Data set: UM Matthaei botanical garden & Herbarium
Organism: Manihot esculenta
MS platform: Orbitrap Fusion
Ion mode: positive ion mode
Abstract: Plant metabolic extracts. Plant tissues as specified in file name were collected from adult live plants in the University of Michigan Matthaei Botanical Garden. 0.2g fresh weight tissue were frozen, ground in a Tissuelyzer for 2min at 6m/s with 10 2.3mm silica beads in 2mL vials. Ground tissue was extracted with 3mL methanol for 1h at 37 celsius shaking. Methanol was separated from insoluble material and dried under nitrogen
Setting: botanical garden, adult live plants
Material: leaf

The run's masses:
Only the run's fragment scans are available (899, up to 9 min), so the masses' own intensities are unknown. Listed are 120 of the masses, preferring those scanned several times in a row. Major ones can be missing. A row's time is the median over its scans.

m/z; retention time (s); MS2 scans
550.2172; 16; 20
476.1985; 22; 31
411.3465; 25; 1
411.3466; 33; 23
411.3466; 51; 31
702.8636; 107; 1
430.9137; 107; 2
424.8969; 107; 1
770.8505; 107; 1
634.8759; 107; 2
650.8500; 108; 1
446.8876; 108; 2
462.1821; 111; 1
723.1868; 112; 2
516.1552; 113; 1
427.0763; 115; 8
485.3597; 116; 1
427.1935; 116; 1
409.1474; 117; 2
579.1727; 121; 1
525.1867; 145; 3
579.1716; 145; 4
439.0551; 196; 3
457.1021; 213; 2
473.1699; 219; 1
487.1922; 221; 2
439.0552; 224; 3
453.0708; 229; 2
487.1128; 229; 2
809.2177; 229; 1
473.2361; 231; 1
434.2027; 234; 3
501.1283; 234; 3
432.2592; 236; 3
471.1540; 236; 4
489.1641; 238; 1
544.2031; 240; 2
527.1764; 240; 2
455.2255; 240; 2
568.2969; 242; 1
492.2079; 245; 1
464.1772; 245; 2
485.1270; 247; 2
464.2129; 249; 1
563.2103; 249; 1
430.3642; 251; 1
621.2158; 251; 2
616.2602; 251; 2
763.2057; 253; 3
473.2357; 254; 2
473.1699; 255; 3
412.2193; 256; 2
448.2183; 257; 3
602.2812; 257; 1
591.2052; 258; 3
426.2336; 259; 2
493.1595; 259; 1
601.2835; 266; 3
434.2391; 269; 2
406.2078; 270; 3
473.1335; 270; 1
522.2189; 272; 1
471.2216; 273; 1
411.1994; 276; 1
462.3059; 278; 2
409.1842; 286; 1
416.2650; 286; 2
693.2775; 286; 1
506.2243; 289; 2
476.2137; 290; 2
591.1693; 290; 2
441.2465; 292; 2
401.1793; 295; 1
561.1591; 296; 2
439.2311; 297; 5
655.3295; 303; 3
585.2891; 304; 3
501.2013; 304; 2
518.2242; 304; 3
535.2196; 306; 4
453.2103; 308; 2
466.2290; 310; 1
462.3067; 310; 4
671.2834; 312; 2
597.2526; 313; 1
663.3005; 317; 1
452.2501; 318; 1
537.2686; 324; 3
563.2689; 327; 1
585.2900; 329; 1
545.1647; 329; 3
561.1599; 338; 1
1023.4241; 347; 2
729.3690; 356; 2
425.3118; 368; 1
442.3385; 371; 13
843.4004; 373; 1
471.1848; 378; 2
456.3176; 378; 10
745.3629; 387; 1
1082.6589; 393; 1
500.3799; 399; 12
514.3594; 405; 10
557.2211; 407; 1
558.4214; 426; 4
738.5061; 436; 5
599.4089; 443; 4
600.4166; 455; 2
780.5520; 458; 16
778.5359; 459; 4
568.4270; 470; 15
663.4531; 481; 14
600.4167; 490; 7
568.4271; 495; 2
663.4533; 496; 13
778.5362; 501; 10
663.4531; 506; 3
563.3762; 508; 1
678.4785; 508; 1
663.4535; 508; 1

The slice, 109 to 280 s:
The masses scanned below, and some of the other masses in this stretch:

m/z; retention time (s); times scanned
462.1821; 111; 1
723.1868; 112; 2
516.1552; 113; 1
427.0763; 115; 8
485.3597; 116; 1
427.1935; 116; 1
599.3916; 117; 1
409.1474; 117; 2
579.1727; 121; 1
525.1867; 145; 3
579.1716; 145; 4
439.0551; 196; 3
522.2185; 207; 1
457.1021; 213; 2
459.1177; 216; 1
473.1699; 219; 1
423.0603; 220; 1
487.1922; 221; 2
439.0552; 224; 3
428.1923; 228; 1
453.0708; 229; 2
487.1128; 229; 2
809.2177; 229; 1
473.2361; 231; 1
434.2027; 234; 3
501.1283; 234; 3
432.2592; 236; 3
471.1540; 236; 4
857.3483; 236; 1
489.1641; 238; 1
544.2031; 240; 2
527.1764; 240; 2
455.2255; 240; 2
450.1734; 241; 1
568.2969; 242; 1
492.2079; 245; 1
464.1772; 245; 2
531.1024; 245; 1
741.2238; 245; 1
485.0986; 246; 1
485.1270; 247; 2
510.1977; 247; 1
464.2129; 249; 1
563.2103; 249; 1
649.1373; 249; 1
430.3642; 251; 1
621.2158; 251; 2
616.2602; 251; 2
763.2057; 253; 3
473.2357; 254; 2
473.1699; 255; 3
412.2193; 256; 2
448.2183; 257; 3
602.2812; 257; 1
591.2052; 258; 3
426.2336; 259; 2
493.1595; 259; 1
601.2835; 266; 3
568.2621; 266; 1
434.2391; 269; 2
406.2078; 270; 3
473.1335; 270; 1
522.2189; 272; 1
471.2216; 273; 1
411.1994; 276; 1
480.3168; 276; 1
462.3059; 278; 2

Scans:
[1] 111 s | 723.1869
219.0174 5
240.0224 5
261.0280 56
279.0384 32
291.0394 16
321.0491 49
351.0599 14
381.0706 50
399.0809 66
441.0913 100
Level 4: C23H38N4O20S | [M+H]+.

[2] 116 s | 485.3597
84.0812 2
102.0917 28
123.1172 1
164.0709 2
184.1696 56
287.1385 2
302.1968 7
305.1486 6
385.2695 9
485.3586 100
Ion C26H49N2O6+, likely [M+H]+ of C26H48N2O6; structure open. Confidence 0.98. Class: Piperidines.
Fragment ions: 102.0917 = C5H12NO+; 184.1696 = C11H22NO+; 302.1968 = C15H28NO5+; 385.2695 = C20H37N2O5+; 485.3586 = precursor
Ranked candidates for C26H48N2O6 [M+H]+: CC1(C)CC(OC(=O)CCC(=O)OC2CC(C)(C)N(CCO)C(C)(C)C2)CC(C)(C)N1CCO, p=0.49; CCON1C(C)(C)CC(OC(=O)CCC(=O)OC2CC(C)(C)N(OCC)C(C)(C)C2)CC1(C)C, p=0.05; something else, p=0.46

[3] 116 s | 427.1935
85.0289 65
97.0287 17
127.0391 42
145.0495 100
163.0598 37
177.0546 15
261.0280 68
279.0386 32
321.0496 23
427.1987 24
Ion formula probably C16H31N2O11+. Confidence 0.58.
Fragment ions: 85.0289 = C4H5O2+; 97.0287 = C5H5O2+; 127.0391 = C6H7O3+; 145.0495 = C6H9O4+; 163.0598 = C6H11O5+; 177.0546 = C10H9O3+
Ranked candidates for C16H27NO11 [M+NH4]+: Linustatin, CC(C)(C#N)OC1OC(COC2OC(CO)C(O)C(O)C2O)C(O)C(O)C1O, p=0.38; something else, p=0.62

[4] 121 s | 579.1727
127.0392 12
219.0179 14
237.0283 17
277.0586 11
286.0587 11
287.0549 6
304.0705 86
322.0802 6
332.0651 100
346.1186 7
By mass alone: 127.0392 C6H7O3+. Candidate ion formulas, none certain: C31H28N2NaO8+ 0.10. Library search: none.

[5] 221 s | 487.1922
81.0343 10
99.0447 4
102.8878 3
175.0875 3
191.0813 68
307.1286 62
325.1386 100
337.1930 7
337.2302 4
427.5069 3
Composition C21H31N2O11+; not identified further. Confidence 0.94.
Fragment ions: 81.0343 = C5H5O+; 191.0813 = C10H11N2O2+; 307.1286 = C15H19N2O5+; 325.1386 = C15H21N2O6+

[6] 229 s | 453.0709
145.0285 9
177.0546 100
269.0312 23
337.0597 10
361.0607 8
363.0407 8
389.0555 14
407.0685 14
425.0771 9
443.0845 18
Probably not a sample metabolite as such: calcium adduct ion, CaC18H21O11+. Confidence 0.58.

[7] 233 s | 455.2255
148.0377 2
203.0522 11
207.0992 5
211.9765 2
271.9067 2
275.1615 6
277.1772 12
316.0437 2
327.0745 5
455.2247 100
Ion C21H36NaO9+, likely [M+Na]+ of C21H36O9; structure open. Confidence 0.95.
Fragment ions: 203.0522 = C6H12NaO6+; 207.0992 = C10H16NaO3+; 275.1615 = C15H24NaO3+; 277.1772 = C15H26NaO3+; 455.2247 = precursor

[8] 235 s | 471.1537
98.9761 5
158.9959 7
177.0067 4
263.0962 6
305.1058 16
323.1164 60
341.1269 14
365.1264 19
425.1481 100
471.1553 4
Losses from the precursor: CH2O2 to 425.1481. Candidate ion formulas, none certain: C19H27N4O8S+ 0.14. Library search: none.

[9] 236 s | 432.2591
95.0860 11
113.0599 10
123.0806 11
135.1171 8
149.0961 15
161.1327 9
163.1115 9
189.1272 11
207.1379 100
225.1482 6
Ion C21H38NO8+, likely [M+NH4]+ of C21H34O8; structure open. Confidence 0.95.
Fragment ions: 95.0860 = C7H11+; 113.0599 = C6H9O2+; 123.0806 = C8H11O+; 135.1171 = C10H15+; 149.0961 = C10H13O+; 161.1327 = C12H17+; 163.1115 = C11H15O+; 189.1272 = C13H17O+; 207.1379 = C13H19O2+; 225.1482 = C13H21O3+

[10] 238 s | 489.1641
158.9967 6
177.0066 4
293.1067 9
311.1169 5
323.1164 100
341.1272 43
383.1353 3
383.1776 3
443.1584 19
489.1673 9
Losses from the precursor: CH2O2 to 443.1584. Candidate ion formulas, none certain: C19H29N4O9S+ 0.14. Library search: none.

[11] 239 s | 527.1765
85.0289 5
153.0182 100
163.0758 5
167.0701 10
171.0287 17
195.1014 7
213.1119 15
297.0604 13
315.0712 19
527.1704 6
Ion C24H31O13+, likely [M+H]+ of C24H30O13; structure open. Confidence 0.99.
Fragment ions: 85.0289 = C4H5O2+; 153.0182 = C7H5O4+; 163.0758 = C10H11O2+; 167.0701 = C9H11O3+; 171.0287 = C7H7O5+; 195.1014 = C11H15O3+; 213.1119 = C11H17O4+; 297.0604 = C13H13O8+; 315.0712 = C13H15O9+; 527.1704 = precursor

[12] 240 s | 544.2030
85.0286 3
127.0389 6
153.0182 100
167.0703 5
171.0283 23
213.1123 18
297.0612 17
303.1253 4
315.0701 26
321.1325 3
Elutes with scan 11, and together they fit one molecule, C24H30O13, as [M+H]+ there and [M+NH4]+ here. So this ion is probably C24H34NO13+.
Fragment ions: 85.0286 = C4H5O2+; 127.0389 = C6H7O3+; 153.0182 = C7H5O4+; 167.0703 = C9H11O3+; 171.0283 = C7H7O5+; 297.0612 = C13H13O8+; 315.0701 = C13H15O9+; 321.1325 = C17H21O6+

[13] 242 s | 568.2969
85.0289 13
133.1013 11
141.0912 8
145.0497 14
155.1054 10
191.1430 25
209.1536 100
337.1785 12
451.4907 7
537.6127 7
Ion formula probably C25H46NO13+. Confidence 0.85.
Fragment ions: 85.0289 = C4H5O2+; 133.1013 = C10H13+; 141.0912 = C8H13O2+; 145.0497 = C6H9O4+; 191.1430 = C13H19O+; 209.1536 = C13H21O2+

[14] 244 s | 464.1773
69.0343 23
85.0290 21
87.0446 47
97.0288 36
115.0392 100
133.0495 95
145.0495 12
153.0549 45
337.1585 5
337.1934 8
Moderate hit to Gaultherin, COC(=O)c1ccccc1OC1OC(COC2OCC(O)C(O)C2O)C(O)C(O)C1O; C19H26O12 as [M+NH4]+. The formula is firmer than the structure. (Organic oxygen compounds > Organooxygen compounds).
Fragment ions: 69.0343 = C4H5O+; 85.0290 = C4H5O2+; 87.0446 = C4H7O2+; 97.0288 = C5H5O2+; 115.0392 = C5H7O3+; 133.0495 = C5H9O4+; 145.0495 = C6H9O4+; 153.0549 = C8H9O3+

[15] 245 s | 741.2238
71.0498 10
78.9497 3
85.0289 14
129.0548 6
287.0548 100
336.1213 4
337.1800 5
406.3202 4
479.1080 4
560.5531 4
Ion C33H41O19+, likely [M+H]+ of C33H40O19; structure open. Confidence 0.97. Class: Flavonoids.
Fragment ions: 71.0498 = C4H7O+; 85.0289 = C4H5O2+; 129.0548 = C6H9O3+; 287.0548 = C15H11O6+; 337.1800 = C22H25O3+
Ranked candidates for C33H40O19 [M+H]+: Kaempferol-3-Glucoside-2''-Rhamnoside-7-Rhamnoside, CC1OC(Oc2cc(O)c3c(=O)c(OC4OC(CO)C(O)C(O)C4OC4OC(C)C(O)C(O)C4O)c(-c4ccc(O)cc4)oc3c2)C(O)C(O)C1O, p=0.16; CC1OC(Oc2cc(O)c3c(=O)c(OC4OC(C)C(O)C(O)C4OC4OC(CO)C(O)C(O)C4O)c(-c4ccc(O)cc4)oc3c2)C(O)C(O)C1O, p=0.10; CC1OC(Oc2c(-c3ccc(O)cc3)oc3cc(OC4OC(CO)C(O)C(O)C4OC4OC(C)C(O)C(O)C4O)cc(O)c3c2=O)C(O)C(O)C1O, p=0.09; CC1OC(Oc2cc(O)c3c(=O)c(OC4OC(C)C(OC5OC(CO)C(O)C(O)C5O)C(O)C4O)c(-c4ccc(O)cc4)oc3c2)C(O)C(O)C1O, p=0.08; something else, p=0.57

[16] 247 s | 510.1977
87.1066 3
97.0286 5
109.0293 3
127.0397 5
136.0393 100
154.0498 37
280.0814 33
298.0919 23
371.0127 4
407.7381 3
Ion C24H32NO11+, likely [M+H]+ of C24H31NO11; structure open. A better scan would help confirm this. Confidence 0.76.
Fragment ions: 97.0286 = C5H5O2+; 127.0397 = C6H7O3+; 136.0393 = C7H6NO2+; 154.0498 = C7H8NO3+; 280.0814 = C13H14NO6+; 298.0919 = C13H16NO7+

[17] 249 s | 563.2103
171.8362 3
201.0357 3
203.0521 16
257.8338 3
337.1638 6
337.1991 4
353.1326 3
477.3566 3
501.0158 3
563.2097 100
Ion formula probably C26H36NaO12+. Confidence 0.80.
Fragment ions: 203.0521 = C6H12NaO6+; 337.1991 = C17H30NaO5+; 563.2097 = precursor

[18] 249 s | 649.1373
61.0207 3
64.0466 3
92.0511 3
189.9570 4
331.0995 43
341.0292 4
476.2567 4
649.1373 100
[M+Na]+ of C27H30O17; a weak lead is myricetin-3-rutinoside, CC1OC(OCC2OC(Oc3c(-c4cc(O)c(O)c(O)c4)oc4cc(O)cc(O)c4c3=O)C(O)C(O)C2O)C(O)C(O)C1O or something close to it. Confidence 0.64.
Fragment ions: 331.0995 = C12H20NaO9+; 341.0292 = C17H9O8+; 649.1373 = precursor
Ranked candidates for C27H30O17 [M+Na]+: myricetin-3-rutinoside, CC1OC(OCC2OC(Oc3c(-c4cc(O)c(O)c(O)c4)oc4cc(O)cc(O)c4c3=O)C(O)C(O)C2O)C(O)C(O)C1O, p=0.28; CC1OC(OCC2OC(Oc3cc(O)c4c(=O)c(O)c(-c5cc(O)c(O)c(O)c5)oc4c3)C(O)C(O)C2O)C(O)C(O)C1O, p=0.12; myricetin-O-hexosyl-deoxyhexoside, CC1OC(OC2C(Oc3c(-c4cc(O)c(O)c(O)c4)oc4cc(O)cc(O)c4c3=O)OC(CO)C(O)C2O)C(O)C(O)C1O, p=0.09; CC1OC(Oc2c(-c3cc(O)c(O)c(O)c3)oc3cc(O)cc(O)c3c2=O)C(O)C(OC2OC(CO)C(O)C(O)C2O)C1O, p=0.07; myricetin 3-O-[beta-glucosyl-(1->2)-rhamnoside], CC1OC(Oc2c(-c3cc(O)c(O)c(O)c3)oc3cc(O)cc(O)c3c2=O)C(OC2OC(CO)C(O)C(O)C2O)C(O)C1O, p=0.05; something else, p=0.39

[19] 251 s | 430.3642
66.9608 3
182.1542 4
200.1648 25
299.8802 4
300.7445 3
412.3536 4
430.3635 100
Losses from the precursor: H2O to 412.3536. Candidate ion formulas, none certain: C23H48N3O4+ 0.83. The first would be C23H47N3O4 as [M+H]+. Assuming C23H48N3O4+: assigned ions: 412.3536 C23H46N3O3+, 200.1648 C11H22NO2+, 182.1542 C11H20NO+. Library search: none.

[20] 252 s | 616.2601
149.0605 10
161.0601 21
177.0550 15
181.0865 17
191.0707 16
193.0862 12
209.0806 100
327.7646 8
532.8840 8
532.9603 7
[M+NH4]+ of C28H38O14; a weak lead is COc1cc(C=CCO)cc(OC)c1OC(CO)C(O)c1cc(OC)c(OC2OC(CO)C(O)C(O)C2O)c(OC)c1 or something close to it. Confidence 0.52. Class: Lignan glycosides.
Fragment ions: 149.0605 = C9H9O2+; 161.0601 = C10H9O2+; 177.0550 = C10H9O3+; 181.0865 = C10H13O3+; 191.0707 = C11H11O3+; 193.0862 = C11H13O3+; 209.0806 = C11H13O4+
Ranked candidates for C28H38O14 [M+NH4]+: COc1cc(C=CCO)cc(OC)c1OC(CO)C(O)c1cc(OC)c(OC2OC(CO)C(O)C(O)C2O)c(OC)c1, p=0.11; COc1cc(C(O)C(COC2OC(CO)C(O)C(O)C2O)Oc2c(OC)cc(C=CCO)cc2OC)cc(OC)c1O, p=0.09; COc1cc(C(O)C(CO)Oc2c(OC)cc(C=CCOC3OC(CO)C(O)C(O)C3O)cc2OC)cc(OC)c1O, p=0.04; COc1cc(C(O)C(COC2C(O)OC(CO)C(O)C2O)Oc2c(OC)cc(C=CCO)cc2OC)cc(OC)c1O, p=0.03; something else, p=0.73

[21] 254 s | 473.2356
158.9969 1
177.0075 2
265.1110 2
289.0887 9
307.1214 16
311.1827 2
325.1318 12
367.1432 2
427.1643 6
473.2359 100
Composition C21H38NaO10+; not identified further. A better scan would help confirm this.

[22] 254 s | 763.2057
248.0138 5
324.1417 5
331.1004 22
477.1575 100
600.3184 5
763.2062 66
Ion C33H40NaO19+, likely [M+Na]+ of C33H40O19; structure open. Confidence 0.84. Class: Flavonoids.
Fragment ions: 331.1004 = C12H20NaO9+; 477.1575 = C18H30NaO13+; 763.2062 = precursor

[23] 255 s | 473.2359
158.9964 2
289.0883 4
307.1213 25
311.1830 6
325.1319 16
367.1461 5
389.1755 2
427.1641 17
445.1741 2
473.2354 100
Composition C21H38NaO10+; not identified further. A better scan would help confirm this.

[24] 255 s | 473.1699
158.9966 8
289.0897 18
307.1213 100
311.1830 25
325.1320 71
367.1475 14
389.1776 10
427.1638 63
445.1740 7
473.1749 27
Ion formula probably C19H29N4O8S+. Another ion of the same compound would help confirm this. Confidence 0.58.
Fragment ions: 289.0897 = C16H17O3S+; 427.1638 = C18H27N4O6S+ (loss of CH2O2); 445.1740 = C18H29N4O7S+ (loss of CO); 473.1749 = precursor

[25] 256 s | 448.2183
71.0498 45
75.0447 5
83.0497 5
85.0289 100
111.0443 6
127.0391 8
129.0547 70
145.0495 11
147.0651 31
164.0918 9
[M+NH4]+ of C20H30O10; a weak lead is CC1OC(OC2C(O)C(CO)OC(OCCc3ccccc3)C2O)C(O)C(O)C1O or something close to it. Confidence 0.52. Class: Organooxygen compounds.
Fragment ions: 71.0498 = C4H7O+; 75.0447 = C3H7O2+; 83.0497 = C5H7O+; 85.0289 = C4H5O2+; 111.0443 = C6H7O2+; 127.0391 = C6H7O3+; 129.0547 = C6H9O3+; 145.0495 = C6H9O4+; 147.0651 = C6H11O4+; 164.0918 = C6H14NO4+

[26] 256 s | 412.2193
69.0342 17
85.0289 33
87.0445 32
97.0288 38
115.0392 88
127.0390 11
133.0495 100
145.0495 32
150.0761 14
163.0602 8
[M+NH4]+ of C17H30O10; a weak lead is CC(C)=CCCOC1OC(COC2OCC(O)(CO)C2O)C(O)C(O)C1O or something close to it. Confidence 0.52. Class: Fatty Acyls.
Fragment ions: 69.0342 = C4H5O+; 85.0289 = C4H5O2+; 87.0445 = C4H7O2+; 97.0288 = C5H5O2+; 115.0392 = C5H7O3+; 127.0390 = C6H7O3+; 133.0495 = C5H9O4+; 145.0495 = C6H9O4+; 150.0761 = C5H12NO4+; 163.0602 = C6H11O5+

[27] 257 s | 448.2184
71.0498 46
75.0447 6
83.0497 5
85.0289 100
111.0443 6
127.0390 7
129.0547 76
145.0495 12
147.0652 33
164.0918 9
[M+NH4]+ of C20H30O10; a weak lead is CC1OC(OC2C(O)C(CO)OC(OCCc3ccccc3)C2O)C(O)C(O)C1O or something close to it. Confidence 0.52. Class: Organooxygen compounds.
Fragment ions: 71.0498 = C4H7O+; 75.0447 = C3H7O2+; 83.0497 = C5H7O+; 85.0289 = C4H5O2+; 111.0443 = C6H7O2+; 127.0390 = C6H7O3+; 129.0547 = C6H9O3+; 145.0495 = C6H9O4+; 147.0652 = C6H11O4+; 164.0918 = C6H14NO4+

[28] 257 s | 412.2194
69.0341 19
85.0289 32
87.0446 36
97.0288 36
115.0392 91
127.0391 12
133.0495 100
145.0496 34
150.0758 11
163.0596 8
[M+NH4]+ of C17H30O10; a weak lead is CC(C)=CCCOC1OC(COC2OCC(O)(CO)C2O)C(O)C(O)C1O or something close to it. Confidence 0.52. Class: Fatty Acyls.
Fragment ions: 69.0341 = C4H5O+; 85.0289 = C4H5O2+; 87.0446 = C4H7O2+; 97.0288 = C5H5O2+; 115.0392 = C5H7O3+; 127.0391 = C6H7O3+; 133.0495 = C5H9O4+; 145.0496 = C6H9O4+; 150.0758 = C5H12NO4+; 163.0596 = C6H11O5+

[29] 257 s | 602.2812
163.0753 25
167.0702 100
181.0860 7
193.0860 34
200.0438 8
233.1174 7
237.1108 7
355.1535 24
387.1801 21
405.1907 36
[M+NH4]+ of C28H40O13; a weak lead is COc1cc(CC(CO)C(COC2OC(CO)C(O)C(O)C2O)Cc2cc(OC)c(O)c(OC)c2)cc(OC)c1O or something close to it. Confidence 0.51.
Fragment ions: 163.0753 = C10H11O2+; 167.0702 = C9H11O3+; 181.0860 = C10H13O3+; 193.0860 = C11H13O3+; 233.1174 = C14H17O3+; 405.1907 = C22H29O7+
Ranked candidates for C28H40O13 [M+NH4]+: COc1cc(CC(CO)C(COC2OC(CO)C(O)C(O)C2O)Cc2cc(OC)c(O)c(OC)c2)cc(OC)c1O, p=0.23; COCC(Cc1cc(OC)c(O)c(OC)c1)C(COC1OC(CO)C(O)C(O)C1O)Cc1cc(O)c(O)c(OC)c1, p=0.04; COc1cc(CC(CO)C(CO)Cc2cc(OC)c(OC3OC(CO)C(O)C(O)C3O)c(OC)c2)cc(OC)c1O, p=0.03; something else, p=0.70

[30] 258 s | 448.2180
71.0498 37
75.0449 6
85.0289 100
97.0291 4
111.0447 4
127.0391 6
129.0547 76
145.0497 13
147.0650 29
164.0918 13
[M+NH4]+ of C20H30O10; a weak lead is CC1OC(OC2C(O)C(CO)OC(OCCc3ccccc3)C2O)C(O)C(O)C1O or something close to it. Confidence 0.52.
Fragment ions: 71.0498 = C4H7O+; 75.0449 = C3H7O2+; 85.0289 = C4H5O2+; 97.0291 = C5H5O2+; 111.0447 = C6H7O2+; 127.0391 = C6H7O3+; 129.0547 = C6H9O3+; 145.0497 = C6H9O4+; 147.0650 = C6H11O4+; 164.0918 = C6H14NO4+

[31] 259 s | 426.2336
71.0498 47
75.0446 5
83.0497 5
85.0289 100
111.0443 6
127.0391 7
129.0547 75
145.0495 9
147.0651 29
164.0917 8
Ion C18H36NO10+, likely [M+NH4]+ of C18H32O10; structure open. Confidence 0.99. Class: Fatty Acyls.
Fragment ions: 71.0498 = C4H7O+; 75.0446 = C3H7O2+; 83.0497 = C5H7O+; 85.0289 = C4H5O2+; 111.0443 = C6H7O2+; 127.0391 = C6H7O3+; 129.0547 = C6H9O3+; 145.0495 = C6H9O4+; 147.0651 = C6H11O4+; 164.0917 = C6H14NO4+
Ranked candidates for C18H32O10 [M+NH4]+: CCC=CCCOC1OC(COC2OC(C)C(O)C(O)C2O)C(O)C(O)C1O, p=0.17; something else, p=0.83

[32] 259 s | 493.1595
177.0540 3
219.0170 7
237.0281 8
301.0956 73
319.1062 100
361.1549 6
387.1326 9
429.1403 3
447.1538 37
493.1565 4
Ion formula probably C26H25N2O8+. A better scan would help confirm this. Confidence 0.70.
Fragment ions: 301.0956 = C16H15NO5+•; 319.1062 = C16H17NO6+•; 361.1549 = C22H21N2O3+; 387.1326 = C23H19N2O4+; 447.1538 = C25H23N2O6+ (loss of CH2O2); 493.1565 = precursor

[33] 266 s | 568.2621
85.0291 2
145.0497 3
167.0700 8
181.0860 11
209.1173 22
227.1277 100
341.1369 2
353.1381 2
Ion C24H42NO14+, likely [M+NH4]+ of C24H38O14; structure open. Confidence 0.93. Class: Fatty Acyls.
Fragment ions: 167.0700 = C9H11O3+; 181.0860 = C10H13O3+; 209.1173 = C12H17O3+; 227.1277 = C12H19O4+

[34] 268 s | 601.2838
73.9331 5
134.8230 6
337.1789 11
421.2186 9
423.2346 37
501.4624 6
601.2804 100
Ion C27H46NaO13+, likely [M+Na]+ of C27H46O13; structure open. Confidence 0.91. Class: Prenol lipids. A better scan would help confirm this.
Fragment ions: 421.2186 = C21H34NaO7+; 423.2346 = C21H36NaO7+; 601.2804 = precursor

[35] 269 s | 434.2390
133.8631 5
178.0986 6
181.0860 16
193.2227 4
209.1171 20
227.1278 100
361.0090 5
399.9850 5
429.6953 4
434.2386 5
Candidate ion formulas, none certain: C20H36NO9+ 0.49. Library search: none.

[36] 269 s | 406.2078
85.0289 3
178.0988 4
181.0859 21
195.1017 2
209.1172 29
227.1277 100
[M+NH4]+ of C18H28O9; a weak lead is COc1cc(CCCOC2OC(CO)C(O)C(O)C2O)cc(OC)c1OC or something close to it. Confidence 0.51. Class: Fatty Acyls.
Fragment ions: 181.0859 = C10H13O3+; 209.1172 = C12H17O3+; 227.1277 = C12H19O4+

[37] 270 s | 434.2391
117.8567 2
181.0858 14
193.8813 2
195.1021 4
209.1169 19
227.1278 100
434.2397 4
Candidate ion formulas, none certain: C20H36NO9+ 0.77; C21H40NO4S2+ 0.09. The first would be C20H32O9 as [M+NH4]+. Assuming C20H36NO9+: assigned ions: 227.1278 C12H19O4+, 209.1169 C12H17O3+, 181.0858 C10H13O3+. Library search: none.

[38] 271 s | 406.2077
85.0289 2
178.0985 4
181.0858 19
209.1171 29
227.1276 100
[M+NH4]+ of C18H28O9; a weak lead is COc1cc(CCCOC2OC(CO)C(O)C(O)C2O)cc(OC)c1OC or something close to it. Confidence 0.51. Class: Fatty Acyls.
Fragment ions: 181.0858 = C10H13O3+; 209.1171 = C12H17O3+; 227.1276 = C12H19O4+

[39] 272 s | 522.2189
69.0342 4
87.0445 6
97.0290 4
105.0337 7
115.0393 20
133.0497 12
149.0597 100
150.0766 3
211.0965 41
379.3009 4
Formula only (level 4): C22H32O13, [M+NH4]+.
Fragment ions: 87.0445 = C4H7O2+; 97.0290 = C5H5O2+; 105.0337 = C7H5O+; 115.0393 = C5H7O3+; 133.0497 = C5H9O4+; 149.0597 = C9H9O2+; 211.0965 = C11H15O4+

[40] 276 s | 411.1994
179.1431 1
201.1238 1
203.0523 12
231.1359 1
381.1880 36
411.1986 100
Ion C19H32NaO8+, likely [M+Na]+ of C19H32O8; structure open. Confidence 0.97.
Fragment ions: 203.0523 = C6H12NaO6+; 381.1880 = C18H30NaO7+ (loss of CH2O); 411.1986 = precursor

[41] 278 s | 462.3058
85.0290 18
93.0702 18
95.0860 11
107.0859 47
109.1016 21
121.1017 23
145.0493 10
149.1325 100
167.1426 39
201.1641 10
Ion C23H44NO8+, likely [M+NH4]+ of C23H40O8; structure open. Confidence 0.83.
Fragment ions: 85.0290 = C4H5O2+; 93.0702 = C7H9+; 95.0860 = C7H11+; 107.0859 = C8H11+; 109.1016 = C8H13+; 121.1017 = C9H13+; 145.0493 = C6H9O4+; 149.1325 = C11H17+; 167.1426 = C11H19O+; 201.1641 = C15H21+

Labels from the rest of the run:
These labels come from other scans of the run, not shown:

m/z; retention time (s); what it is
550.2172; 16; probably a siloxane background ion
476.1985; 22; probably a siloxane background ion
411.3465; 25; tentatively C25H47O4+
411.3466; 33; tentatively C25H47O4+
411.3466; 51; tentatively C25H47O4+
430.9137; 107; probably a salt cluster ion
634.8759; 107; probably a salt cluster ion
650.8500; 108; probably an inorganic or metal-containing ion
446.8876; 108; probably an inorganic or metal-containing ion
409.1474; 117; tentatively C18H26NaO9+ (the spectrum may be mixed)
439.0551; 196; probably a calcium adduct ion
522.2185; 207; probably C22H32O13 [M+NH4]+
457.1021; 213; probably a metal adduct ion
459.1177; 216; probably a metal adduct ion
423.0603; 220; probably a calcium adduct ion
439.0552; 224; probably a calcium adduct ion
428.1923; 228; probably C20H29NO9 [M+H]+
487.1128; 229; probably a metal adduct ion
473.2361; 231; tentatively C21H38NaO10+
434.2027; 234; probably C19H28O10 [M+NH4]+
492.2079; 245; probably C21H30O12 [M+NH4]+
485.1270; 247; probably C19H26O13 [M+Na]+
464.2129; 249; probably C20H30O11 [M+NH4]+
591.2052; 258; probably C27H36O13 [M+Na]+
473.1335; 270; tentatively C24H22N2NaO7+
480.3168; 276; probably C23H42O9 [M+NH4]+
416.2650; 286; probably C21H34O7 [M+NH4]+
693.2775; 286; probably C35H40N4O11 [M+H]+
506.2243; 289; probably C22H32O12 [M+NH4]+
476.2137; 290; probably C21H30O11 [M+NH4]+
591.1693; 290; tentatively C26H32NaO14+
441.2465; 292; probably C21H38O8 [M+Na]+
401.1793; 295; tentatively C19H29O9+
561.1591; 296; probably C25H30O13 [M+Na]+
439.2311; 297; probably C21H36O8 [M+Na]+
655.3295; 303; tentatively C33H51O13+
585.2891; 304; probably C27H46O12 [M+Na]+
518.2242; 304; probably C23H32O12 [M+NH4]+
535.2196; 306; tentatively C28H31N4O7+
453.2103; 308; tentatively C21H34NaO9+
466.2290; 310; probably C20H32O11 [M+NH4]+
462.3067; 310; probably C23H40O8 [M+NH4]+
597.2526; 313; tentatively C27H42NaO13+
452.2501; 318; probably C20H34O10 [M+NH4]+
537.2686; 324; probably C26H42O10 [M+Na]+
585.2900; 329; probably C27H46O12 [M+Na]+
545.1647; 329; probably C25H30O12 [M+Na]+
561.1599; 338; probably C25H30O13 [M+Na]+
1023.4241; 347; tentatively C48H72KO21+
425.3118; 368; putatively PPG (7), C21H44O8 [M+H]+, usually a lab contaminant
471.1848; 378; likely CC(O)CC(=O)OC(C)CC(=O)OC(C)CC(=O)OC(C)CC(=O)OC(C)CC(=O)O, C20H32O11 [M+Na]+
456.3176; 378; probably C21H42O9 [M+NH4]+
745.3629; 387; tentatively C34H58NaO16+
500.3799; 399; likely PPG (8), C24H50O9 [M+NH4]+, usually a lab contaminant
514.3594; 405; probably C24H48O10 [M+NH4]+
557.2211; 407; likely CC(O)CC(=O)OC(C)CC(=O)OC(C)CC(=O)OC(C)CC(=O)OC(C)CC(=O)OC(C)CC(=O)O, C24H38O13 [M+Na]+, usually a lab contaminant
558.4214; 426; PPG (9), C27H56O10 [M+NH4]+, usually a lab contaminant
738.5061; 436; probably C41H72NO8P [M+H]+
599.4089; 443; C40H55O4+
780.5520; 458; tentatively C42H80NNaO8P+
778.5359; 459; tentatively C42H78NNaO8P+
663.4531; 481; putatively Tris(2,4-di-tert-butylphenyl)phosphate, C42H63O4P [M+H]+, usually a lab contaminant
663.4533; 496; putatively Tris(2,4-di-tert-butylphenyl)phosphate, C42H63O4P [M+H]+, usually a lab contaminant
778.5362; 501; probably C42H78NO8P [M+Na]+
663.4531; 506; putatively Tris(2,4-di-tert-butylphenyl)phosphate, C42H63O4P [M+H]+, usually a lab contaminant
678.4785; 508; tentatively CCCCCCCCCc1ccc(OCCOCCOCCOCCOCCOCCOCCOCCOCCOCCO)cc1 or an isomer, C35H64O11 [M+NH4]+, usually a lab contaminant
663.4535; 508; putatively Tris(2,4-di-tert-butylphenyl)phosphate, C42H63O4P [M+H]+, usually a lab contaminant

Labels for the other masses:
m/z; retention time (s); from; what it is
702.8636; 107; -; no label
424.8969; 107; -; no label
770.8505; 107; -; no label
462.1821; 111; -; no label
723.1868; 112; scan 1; probably C23H38N4O20S [M+H]+
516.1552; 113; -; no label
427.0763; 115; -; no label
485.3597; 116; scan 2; probably C26H48N2O6 [M+H]+
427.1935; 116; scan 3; tentatively C16H31N2O11+
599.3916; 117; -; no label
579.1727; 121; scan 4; no label
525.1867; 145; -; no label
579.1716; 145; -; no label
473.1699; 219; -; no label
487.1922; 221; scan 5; C21H31N2O11+
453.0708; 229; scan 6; probably a calcium adduct ion
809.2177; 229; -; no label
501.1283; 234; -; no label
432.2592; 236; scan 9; probably C21H34O8 [M+NH4]+
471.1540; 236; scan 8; no label
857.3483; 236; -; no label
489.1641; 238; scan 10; no label
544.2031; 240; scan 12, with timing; probably [M+NH4]+ of the molecule that gives 527.1764 (C24H30O13)
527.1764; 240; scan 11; probably C24H30O13 [M+H]+
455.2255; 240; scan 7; probably C21H36O9 [M+Na]+
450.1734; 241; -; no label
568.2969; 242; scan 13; tentatively C25H46NO13+
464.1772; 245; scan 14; tentatively Gaultherin or an isomer, C19H26O12 [M+NH4]+
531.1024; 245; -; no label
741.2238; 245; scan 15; probably C33H40O19 [M+H]+
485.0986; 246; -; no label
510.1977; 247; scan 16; probably C24H31NO11 [M+H]+
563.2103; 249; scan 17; tentatively C26H36NaO12+
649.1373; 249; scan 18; tentatively myricetin-3-rutinoside or an isomer, C27H30O17 [M+Na]+
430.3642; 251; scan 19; no label
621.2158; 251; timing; probably [M+Na]+ of the molecule that gives 616.2602 (C28H38O14)
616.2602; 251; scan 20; tentatively COc1cc(C=CCO)cc(OC)c1OC(CO)C(O)c1cc(OC)c(OC2OC(CO)C(O)C(O)C2O)c(OC)c1 or an isomer, C28H38O14 [M+NH4]+
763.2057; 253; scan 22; probably C33H40O19 [M+Na]+
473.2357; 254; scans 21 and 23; probably C21H38NaO10+
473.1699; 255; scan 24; tentatively C19H29N4O8S+
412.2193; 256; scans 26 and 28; tentatively CC(C)=CCCOC1OC(COC2OCC(O)(CO)C2O)C(O)C(O)C1O or an isomer, C17H30O10 [M+NH4]+
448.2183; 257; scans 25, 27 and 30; tentatively CC1OC(OC2C(O)C(CO)OC(OCCc3ccccc3)C2O)C(O)C(O)C1O or an isomer, C20H30O10 [M+NH4]+
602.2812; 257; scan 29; tentatively COc1cc(CC(CO)C(COC2OC(CO)C(O)C(O)C2O)Cc2cc(OC)c(O)c(OC)c2)cc(OC)c1O or an isomer, C28H40O13 [M+NH4]+
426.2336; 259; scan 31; probably C18H32O10 [M+NH4]+
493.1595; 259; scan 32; tentatively C26H25N2O8+
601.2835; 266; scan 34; probably C27H46O13 [M+Na]+
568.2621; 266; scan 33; probably C24H38O14 [M+NH4]+
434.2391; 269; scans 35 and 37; no label
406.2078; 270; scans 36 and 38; tentatively COc1cc(CCCOC2OC(CO)C(O)C(O)C2O)cc(OC)c1OC or an isomer, C18H28O9 [M+NH4]+
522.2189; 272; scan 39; probably C22H32O13 [M+NH4]+
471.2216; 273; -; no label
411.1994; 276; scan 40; probably C19H32O8 [M+Na]+
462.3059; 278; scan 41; probably C23H40O8 [M+NH4]+
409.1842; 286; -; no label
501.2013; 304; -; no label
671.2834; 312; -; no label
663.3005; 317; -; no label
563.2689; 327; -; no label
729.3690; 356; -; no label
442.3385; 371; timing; probably [M+NH4]+ of the molecule that gives 425.3118 (putatively PPG (7)), usually a lab contaminant
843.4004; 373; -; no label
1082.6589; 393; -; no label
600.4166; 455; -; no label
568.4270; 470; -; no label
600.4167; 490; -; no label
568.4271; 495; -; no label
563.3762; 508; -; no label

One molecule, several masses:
- At 240 s, 2 masses probably come from one molecule, C24H30O13: 527.1764 [M+H]+ and 544.2031 [M+NH4]+.
- At 251 s, 2 masses probably come from one molecule, tentatively COc1cc(C=CCO)cc(OC)c1OC(CO)C(O)c1cc(OC)c(OC2OC(CO)C(O)C(O)C2O)c(OC)c1 or an isomer (C28H38O14): 616.2602 [M+NH4]+ and 621.2158 [M+Na]+.
- At 368 s, 2 masses probably come from one molecule, putatively PPG (7) (C21H44O8), usually a lab contaminant: 425.3118 [M+H]+ and 442.3385 [M+NH4]+.